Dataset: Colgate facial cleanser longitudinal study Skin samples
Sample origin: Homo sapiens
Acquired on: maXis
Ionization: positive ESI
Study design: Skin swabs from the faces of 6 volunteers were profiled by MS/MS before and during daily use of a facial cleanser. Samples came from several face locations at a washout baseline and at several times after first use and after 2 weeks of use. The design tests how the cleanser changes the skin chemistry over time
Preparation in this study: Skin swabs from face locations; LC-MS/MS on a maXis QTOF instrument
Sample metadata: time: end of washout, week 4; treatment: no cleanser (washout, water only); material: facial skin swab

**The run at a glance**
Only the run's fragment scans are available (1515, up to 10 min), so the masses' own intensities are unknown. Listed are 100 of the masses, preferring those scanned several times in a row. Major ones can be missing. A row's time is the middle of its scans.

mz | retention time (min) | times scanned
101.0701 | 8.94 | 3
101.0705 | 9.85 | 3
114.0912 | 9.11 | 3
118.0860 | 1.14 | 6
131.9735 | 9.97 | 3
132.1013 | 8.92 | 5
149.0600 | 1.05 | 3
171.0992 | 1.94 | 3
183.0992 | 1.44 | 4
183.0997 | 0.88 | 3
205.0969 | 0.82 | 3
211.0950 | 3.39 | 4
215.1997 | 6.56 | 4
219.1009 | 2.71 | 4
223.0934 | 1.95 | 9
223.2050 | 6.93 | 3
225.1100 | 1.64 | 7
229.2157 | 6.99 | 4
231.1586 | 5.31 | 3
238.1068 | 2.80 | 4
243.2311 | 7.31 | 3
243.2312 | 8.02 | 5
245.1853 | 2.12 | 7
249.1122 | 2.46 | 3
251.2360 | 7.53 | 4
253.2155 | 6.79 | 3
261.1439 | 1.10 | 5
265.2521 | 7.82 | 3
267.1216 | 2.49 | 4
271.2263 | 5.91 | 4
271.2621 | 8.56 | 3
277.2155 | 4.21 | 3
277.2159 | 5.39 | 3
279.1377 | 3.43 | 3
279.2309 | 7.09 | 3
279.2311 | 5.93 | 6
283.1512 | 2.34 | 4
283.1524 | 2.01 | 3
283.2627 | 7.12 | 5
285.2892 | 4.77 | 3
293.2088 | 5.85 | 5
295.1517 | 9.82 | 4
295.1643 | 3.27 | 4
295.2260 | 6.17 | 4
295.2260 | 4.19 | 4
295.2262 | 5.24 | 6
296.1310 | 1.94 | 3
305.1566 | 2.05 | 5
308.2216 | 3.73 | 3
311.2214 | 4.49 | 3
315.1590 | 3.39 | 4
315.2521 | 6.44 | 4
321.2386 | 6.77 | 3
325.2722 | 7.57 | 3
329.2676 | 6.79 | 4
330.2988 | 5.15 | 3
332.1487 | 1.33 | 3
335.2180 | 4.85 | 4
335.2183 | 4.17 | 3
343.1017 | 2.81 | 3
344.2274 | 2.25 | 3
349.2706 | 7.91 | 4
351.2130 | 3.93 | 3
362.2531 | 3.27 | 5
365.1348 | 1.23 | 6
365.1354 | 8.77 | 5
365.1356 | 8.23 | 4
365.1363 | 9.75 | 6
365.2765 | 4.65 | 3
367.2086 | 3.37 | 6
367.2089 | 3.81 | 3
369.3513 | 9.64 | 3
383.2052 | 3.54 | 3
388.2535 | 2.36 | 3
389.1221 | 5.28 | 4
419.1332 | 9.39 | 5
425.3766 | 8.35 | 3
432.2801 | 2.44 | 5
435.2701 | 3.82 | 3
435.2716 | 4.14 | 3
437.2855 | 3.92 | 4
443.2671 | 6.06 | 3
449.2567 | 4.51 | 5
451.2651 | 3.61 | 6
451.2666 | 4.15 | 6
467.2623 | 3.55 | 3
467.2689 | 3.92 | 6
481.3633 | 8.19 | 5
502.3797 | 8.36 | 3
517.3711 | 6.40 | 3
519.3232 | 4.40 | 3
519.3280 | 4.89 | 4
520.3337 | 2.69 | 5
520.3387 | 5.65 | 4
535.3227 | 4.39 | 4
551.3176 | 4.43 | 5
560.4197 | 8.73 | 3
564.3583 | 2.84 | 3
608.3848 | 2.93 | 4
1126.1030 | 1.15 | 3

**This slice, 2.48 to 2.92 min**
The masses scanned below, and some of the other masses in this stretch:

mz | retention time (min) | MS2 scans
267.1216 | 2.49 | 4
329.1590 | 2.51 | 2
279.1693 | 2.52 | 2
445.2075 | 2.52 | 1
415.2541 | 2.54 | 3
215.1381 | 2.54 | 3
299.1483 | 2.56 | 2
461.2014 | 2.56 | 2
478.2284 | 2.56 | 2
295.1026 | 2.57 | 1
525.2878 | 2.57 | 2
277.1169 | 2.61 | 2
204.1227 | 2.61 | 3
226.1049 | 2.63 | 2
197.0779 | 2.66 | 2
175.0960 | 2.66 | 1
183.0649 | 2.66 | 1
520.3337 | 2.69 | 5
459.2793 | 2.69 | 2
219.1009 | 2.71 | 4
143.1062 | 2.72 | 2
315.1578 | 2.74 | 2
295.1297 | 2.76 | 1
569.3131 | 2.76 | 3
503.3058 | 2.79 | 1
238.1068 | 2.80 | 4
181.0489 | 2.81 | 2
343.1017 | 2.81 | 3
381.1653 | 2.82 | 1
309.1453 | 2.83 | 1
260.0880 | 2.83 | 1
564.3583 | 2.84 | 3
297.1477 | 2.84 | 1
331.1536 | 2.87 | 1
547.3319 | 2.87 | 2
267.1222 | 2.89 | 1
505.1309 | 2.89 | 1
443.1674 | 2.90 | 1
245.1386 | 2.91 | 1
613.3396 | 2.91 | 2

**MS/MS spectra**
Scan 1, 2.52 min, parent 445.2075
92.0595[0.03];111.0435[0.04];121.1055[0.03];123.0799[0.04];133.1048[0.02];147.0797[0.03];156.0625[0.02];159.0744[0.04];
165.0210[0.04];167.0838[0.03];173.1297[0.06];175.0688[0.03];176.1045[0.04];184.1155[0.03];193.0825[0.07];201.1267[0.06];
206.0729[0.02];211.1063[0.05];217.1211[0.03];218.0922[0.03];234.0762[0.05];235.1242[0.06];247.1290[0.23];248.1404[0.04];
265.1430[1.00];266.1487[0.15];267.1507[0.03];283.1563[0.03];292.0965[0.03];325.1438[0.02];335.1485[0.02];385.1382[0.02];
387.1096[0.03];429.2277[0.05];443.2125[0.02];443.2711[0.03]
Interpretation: C21H33O10+; most likely C21H32O10 as [M+H]+. No structure assigned. This scan alone may not settle the call.
Assigned peaks: 111.0435: C6H7O2+; 123.0799: C8H11O+; 201.1267: C14H17O+; 265.1430: C15H21O4+ (C6H12O6 lost)

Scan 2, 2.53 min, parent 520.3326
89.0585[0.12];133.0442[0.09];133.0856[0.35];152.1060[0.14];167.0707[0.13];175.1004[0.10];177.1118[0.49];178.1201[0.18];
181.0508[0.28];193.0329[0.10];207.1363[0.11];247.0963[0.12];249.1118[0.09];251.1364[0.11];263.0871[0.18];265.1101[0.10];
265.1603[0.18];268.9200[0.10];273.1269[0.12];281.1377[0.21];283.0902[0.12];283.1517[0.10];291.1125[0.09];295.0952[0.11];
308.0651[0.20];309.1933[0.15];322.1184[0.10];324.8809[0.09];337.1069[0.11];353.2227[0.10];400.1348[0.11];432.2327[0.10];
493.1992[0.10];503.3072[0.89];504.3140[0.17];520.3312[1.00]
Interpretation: Tentative composition C22H50NO12+.
Assigned peaks: 89.0585: C4H9O2+; 133.0856: C6H13O3+; 152.1060: C9H14NO+; 167.0707: C9H11O3+; 177.1118: C8H17O4+; 193.0329: C6H9O7+; 207.1363: C13H19O2+; 247.0963: C14H15O4+; 249.1118: C14H17O4+; 265.1603: C19H21O+; 281.1377: C15H21O5+; 283.1517: C15H23O5+; 503.3072: C22H47O12+ (NH3 lost); 520.3312: C22H50NO12+ precursor

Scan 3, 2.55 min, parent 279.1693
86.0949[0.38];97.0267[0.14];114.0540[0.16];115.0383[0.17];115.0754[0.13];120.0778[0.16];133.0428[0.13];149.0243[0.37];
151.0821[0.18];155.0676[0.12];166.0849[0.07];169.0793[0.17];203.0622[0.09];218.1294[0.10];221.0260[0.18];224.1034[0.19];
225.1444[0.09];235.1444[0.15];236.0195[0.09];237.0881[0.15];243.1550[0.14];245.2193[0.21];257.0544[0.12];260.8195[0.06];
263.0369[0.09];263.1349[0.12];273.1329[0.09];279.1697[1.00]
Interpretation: Composition C15H23N2O3+; not identified further. This scan alone may not settle the call.

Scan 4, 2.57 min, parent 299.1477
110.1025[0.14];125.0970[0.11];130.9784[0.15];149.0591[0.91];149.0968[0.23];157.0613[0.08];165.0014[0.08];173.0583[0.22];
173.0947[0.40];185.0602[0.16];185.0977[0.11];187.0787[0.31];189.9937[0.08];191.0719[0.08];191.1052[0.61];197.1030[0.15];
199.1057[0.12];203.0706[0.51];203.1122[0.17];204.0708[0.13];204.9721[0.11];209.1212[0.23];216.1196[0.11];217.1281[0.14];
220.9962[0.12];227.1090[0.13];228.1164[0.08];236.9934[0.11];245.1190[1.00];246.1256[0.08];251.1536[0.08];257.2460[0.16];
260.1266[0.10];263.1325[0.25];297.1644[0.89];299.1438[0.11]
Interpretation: Tentative composition C15H23O6+.

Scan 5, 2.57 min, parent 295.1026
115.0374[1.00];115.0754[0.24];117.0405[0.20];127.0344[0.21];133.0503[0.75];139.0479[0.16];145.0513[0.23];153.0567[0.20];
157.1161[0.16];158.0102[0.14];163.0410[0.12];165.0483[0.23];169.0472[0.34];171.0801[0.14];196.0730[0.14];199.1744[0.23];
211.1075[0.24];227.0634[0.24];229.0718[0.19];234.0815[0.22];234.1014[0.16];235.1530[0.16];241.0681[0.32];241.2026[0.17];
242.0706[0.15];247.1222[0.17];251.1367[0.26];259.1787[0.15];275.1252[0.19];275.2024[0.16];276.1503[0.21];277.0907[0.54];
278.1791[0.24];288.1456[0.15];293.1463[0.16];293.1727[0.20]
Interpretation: Precursor loses H2O to 277.0907, C6H10O5 to 133.0503. Candidate ion formulas, none certain: C12H15N4O5+, score 0.33. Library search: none.

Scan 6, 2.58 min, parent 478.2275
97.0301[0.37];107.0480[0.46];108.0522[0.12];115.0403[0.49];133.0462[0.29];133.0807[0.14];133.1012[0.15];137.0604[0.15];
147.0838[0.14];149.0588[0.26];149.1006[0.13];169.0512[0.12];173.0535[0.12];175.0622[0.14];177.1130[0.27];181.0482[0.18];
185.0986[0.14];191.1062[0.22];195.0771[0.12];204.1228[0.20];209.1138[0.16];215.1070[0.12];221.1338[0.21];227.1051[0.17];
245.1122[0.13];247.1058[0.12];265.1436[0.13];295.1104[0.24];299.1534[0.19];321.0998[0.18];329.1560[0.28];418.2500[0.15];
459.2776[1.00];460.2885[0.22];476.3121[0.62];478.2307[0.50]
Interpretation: Tentative composition C21H36NO11+.

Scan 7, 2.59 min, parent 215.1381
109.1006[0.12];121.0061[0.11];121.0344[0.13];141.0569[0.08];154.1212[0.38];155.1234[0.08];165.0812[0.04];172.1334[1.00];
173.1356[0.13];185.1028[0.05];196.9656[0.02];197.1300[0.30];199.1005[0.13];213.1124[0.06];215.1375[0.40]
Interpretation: C10H19N2O3+; most likely C10H18N2O3 as [M+H]+. No structure assigned. This scan alone may not settle the call.
Assigned peaks: 109.1006: C8H13+ (C2H6N2O3 lost); 154.1212: C9H16NO+ (CH3NO2 lost); 172.1334: C9H18NO2+ (HNCO lost); 215.1375: C10H19N2O3+ precursor
Chance of each structure for C10H18N2O3 [M+H]+: Dethiobiotin, CC1NC(=O)NC1CCCCCC(=O)O (0.23); something else (0.77)

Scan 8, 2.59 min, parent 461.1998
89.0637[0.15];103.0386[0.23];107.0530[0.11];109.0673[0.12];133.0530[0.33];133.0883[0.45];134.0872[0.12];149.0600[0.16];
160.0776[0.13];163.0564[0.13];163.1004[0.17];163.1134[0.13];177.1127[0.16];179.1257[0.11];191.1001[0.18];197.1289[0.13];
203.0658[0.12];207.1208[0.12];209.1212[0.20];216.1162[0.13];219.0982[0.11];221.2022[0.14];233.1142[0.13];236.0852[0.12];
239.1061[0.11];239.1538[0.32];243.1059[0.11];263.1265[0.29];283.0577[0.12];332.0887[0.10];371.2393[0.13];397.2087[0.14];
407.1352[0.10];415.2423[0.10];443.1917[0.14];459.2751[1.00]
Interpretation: Composition C21H33O11+; not identified further. This scan alone may not settle the call. Some main peaks are unassigned, so the spectrum may be mixed.

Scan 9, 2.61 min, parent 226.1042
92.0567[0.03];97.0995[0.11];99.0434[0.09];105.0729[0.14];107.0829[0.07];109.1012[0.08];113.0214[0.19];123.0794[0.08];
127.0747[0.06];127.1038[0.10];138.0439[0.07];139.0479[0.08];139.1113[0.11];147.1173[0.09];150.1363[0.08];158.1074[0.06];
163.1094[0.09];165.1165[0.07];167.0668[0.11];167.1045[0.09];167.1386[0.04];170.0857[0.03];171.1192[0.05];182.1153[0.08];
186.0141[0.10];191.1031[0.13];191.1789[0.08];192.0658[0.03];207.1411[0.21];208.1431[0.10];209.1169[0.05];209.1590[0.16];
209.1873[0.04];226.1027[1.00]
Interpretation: Tentative composition C9H17NNaO4+. Another ion of the same compound would help confirm this.

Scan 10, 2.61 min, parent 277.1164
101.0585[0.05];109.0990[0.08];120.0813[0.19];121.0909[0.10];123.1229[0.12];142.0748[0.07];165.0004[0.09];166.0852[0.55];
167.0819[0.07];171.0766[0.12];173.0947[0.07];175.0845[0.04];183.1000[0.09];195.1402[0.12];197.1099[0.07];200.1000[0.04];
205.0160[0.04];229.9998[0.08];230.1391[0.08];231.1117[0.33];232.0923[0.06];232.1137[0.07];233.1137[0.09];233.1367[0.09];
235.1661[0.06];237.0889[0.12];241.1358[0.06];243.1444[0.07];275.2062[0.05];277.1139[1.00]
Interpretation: Precursor loses CH2O2 to 231.1117. Candidate ion formulas, none certain: C14H17N2O4+, score 0.59. If right, neutral C14H16N2O4, [M+H]+. Assuming C14H17N2O4+: fragment formulas: 231.1117 C13H15N2O2+, 183.1000 C10H15O3+, 173.0947 C12H13O+, 171.0766 C7H11N2O3+, 167.0819 C8H11N2O2+, 166.0852 C9H12NO2+, 120.0813 C8H10N+, 101.0585 C5H9O2+. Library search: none.

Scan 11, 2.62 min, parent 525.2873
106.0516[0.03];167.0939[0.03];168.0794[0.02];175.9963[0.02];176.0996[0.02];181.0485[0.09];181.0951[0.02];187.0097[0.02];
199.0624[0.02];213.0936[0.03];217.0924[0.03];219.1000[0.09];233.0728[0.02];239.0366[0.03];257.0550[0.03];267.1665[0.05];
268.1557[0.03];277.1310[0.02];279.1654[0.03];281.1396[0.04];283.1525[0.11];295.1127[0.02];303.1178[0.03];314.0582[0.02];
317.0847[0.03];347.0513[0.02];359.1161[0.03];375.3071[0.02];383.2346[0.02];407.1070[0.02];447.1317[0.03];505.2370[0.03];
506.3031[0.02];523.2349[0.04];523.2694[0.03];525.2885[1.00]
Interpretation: Composition C22H46NaO12+; not identified further. Another ion of the same compound would help confirm this.

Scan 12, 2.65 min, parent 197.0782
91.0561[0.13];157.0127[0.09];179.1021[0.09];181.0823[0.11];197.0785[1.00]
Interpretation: Tentative composition C8H14NaO4+. This scan alone may not settle the call.

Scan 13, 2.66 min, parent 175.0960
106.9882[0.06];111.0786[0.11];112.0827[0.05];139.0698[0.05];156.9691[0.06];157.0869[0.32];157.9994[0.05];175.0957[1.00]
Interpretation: C8H15O4+; most likely C8H14O4 as [M+H]+. No structure assigned.

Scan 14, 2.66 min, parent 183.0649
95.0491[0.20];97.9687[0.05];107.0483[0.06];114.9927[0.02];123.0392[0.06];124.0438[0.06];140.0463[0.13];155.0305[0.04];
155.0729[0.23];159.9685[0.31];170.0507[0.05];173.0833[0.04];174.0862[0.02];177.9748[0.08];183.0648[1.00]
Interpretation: Composition C9H11O4+; not identified further. This scan alone may not settle the call.

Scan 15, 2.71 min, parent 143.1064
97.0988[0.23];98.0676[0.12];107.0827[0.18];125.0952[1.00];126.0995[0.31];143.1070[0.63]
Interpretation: C8H15O2+; most likely C8H14O2 as [M+H]+. No structure assigned. This scan alone may not settle the call.
Assigned peaks: 125.0952: C8H13O+ (H2O lost); 143.1070: C8H15O2+ precursor
Chance of each structure for C8H14O2 [M+H]+: gamma-Octanolactone, CCCCC1CCC(=O)O1 (0.07); 3,6-Octanedione, CCC(=O)CCC(=O)CC (0.03); 6-methylheptane-2,5-dione, CC(=O)CCC(=O)C(C)C (0.03); something else (0.87)

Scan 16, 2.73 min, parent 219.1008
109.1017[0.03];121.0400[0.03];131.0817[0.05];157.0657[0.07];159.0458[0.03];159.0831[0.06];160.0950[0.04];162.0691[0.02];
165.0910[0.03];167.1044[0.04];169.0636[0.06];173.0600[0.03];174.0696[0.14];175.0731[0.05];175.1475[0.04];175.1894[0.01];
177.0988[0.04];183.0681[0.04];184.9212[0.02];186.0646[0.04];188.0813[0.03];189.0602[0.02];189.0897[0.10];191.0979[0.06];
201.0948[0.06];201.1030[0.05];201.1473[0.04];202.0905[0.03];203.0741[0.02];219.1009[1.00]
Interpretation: C13H15O3+; most likely C13H14O3 as [M+H]+. No structure assigned.

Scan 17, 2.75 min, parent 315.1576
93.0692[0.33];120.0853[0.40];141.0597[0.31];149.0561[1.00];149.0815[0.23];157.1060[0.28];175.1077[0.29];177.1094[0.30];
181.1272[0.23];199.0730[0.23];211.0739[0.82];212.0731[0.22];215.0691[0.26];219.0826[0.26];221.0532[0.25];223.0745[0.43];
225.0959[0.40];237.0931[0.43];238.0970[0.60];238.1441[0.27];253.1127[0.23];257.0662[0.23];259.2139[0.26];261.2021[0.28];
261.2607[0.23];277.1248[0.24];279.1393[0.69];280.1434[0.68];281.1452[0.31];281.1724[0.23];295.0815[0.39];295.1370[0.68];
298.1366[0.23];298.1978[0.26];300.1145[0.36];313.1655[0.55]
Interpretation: Tentative composition C19H23O4+. Some main peaks are unassigned, so the spectrum may be mixed.

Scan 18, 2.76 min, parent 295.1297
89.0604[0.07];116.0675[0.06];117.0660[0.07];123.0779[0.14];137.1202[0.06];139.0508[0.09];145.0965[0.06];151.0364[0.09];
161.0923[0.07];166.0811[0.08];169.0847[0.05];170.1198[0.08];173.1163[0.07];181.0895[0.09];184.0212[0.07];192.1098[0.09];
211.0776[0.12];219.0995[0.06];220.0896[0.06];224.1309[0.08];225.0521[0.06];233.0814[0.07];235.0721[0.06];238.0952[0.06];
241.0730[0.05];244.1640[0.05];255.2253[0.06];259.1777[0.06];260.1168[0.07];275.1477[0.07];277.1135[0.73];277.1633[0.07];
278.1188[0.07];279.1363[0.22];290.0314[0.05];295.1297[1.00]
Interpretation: Tentative composition C19H19O3+. The call may need more than this one scan.

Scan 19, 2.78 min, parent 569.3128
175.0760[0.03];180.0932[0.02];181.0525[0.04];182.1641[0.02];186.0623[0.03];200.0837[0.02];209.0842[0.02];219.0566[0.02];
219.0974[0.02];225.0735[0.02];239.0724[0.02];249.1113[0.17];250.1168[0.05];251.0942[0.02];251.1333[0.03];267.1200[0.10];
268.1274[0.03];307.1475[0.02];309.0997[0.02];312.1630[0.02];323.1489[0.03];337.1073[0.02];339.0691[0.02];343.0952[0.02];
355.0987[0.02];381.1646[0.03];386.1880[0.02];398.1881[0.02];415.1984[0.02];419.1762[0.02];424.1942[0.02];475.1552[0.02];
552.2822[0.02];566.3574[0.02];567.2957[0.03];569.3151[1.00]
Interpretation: Tentative composition C24H50NaO13+. Another ion of the same compound would help confirm this.

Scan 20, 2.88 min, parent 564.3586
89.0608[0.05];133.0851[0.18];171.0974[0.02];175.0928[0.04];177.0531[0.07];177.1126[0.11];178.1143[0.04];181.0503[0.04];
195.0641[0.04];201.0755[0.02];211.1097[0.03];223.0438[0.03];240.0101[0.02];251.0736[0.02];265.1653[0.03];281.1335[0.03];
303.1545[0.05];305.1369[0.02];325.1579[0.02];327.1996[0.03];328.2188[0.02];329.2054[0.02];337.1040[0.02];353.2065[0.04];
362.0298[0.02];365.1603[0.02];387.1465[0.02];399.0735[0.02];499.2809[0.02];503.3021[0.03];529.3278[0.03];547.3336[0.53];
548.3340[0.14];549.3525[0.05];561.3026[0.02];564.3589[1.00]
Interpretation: Likely dodecaethylene glycol, OCCOCCOCCOCCOCCOCCOCCOCCOCCOCCOCCOCCO (C24H50O13, [M+NH4]+).
Assigned peaks: 89.0608: C4H9O2+ (piece *CCOCCO); 133.0851: C6H13O3+ (piece *CCOCCOCCO); 177.0531: C10H9O3+; 177.1126: C8H17O4+ (piece *CCOCCOCCOCCO); 181.0503: C9H9O4+; 195.0641: C10H11O4+; 201.0755: C9H13O5+; 211.1097: C15H15O+; 223.0438: C7H11O8+; 265.1653: C12H25O6+ (piece *CCOCCOCCOCCOCCOCCO); 327.1996: C14H31O8+ (piece *OCCOCCOCCOCCOCCOCCOCCO); 503.3021: C22H47O12+ (piece *OCCOCCOCCOCCOCCOCCOCCOCCOCCOCCOCCO); 547.3336: C24H51O13+ (NH3 lost); 564.3589: C24H54NO13+ precursor
Chance of each structure for C24H50O13 [M+NH4]+: dodecaethylene glycol, OCCOCCOCCOCCOCCOCCOCCOCCOCCOCCOCCOCCO (0.83); something else (0.17)

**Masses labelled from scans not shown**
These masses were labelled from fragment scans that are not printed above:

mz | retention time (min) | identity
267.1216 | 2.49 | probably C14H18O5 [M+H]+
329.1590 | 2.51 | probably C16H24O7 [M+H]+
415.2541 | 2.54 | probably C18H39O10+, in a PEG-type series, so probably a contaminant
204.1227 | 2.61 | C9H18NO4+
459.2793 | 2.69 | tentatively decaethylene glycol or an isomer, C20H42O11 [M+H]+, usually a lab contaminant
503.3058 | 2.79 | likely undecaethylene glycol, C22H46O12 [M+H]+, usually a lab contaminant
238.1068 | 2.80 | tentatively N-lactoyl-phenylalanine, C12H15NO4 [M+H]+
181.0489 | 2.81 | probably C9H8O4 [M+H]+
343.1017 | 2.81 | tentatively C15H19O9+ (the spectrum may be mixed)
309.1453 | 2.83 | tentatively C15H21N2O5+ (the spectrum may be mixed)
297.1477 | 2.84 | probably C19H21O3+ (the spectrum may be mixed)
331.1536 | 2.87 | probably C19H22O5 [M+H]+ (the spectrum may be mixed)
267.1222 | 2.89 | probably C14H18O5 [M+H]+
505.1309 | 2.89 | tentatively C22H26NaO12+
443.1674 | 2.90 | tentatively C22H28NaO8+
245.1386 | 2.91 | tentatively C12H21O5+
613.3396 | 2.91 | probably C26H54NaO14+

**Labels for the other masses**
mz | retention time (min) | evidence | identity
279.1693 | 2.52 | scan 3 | probably C15H23N2O3+
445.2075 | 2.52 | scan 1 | probably C21H32O10 [M+H]+
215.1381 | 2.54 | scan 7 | probably C10H18N2O3 [M+H]+
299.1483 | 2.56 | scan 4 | tentatively C15H23O6+
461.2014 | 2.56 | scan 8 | probably C21H33O11+ (the spectrum may be mixed)
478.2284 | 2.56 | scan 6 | tentatively C21H36NO11+
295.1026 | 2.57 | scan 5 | unknown
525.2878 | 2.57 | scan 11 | probably C22H46NaO12+
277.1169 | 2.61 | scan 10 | unknown
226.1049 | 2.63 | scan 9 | tentatively C9H17NNaO4+
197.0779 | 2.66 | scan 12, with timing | probably [M+Na]+ of the molecule that gives 175.0960 (C8H14O4)
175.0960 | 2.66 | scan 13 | probably C8H14O4 [M+H]+
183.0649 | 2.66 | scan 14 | probably C9H11O4+
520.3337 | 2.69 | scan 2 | tentatively C22H50NO12+, in a PEG-type series, so probably a contaminant
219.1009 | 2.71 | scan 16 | probably C13H14O3 [M+H]+
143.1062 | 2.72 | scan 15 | probably C8H14O2 [M+H]+
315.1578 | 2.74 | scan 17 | tentatively C19H23O4+ (the spectrum may be mixed)
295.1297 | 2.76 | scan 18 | tentatively C19H19O3+
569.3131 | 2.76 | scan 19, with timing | probably [M+Na]+ of the molecule that gives 564.3583 (likely dodecaethylene glycol), usually a lab contaminant
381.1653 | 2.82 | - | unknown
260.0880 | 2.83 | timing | probably [M+Na]+ of the molecule that gives 238.1068 (tentatively N-lactoyl-phenylalanine)
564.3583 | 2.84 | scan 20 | likely dodecaethylene glycol, C24H50O13 [M+NH4]+, usually a lab contaminant
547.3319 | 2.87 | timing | probably [M+H]+ of the molecule that gives 564.3583 (likely dodecaethylene glycol), usually a lab contaminant

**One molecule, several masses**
- At 2.66 min, 2 masses probably come from one molecule, C8H14O4: 175.0960 [M+H]+ and 197.0779 [M+Na]+.
- At 2.80 min, 2 masses probably come from one molecule, tentatively N-lactoyl-phenylalanine (C12H15NO4): 238.1068 [M+H]+ and 260.0880 [M+Na]+.
- At 2.84 min, 3 masses probably come from one molecule, likely dodecaethylene glycol (C24H50O13), usually a lab contaminant: 564.3583 [M+NH4]+, 547.3319 [M+H]+ and 569.3131 [M+Na]+.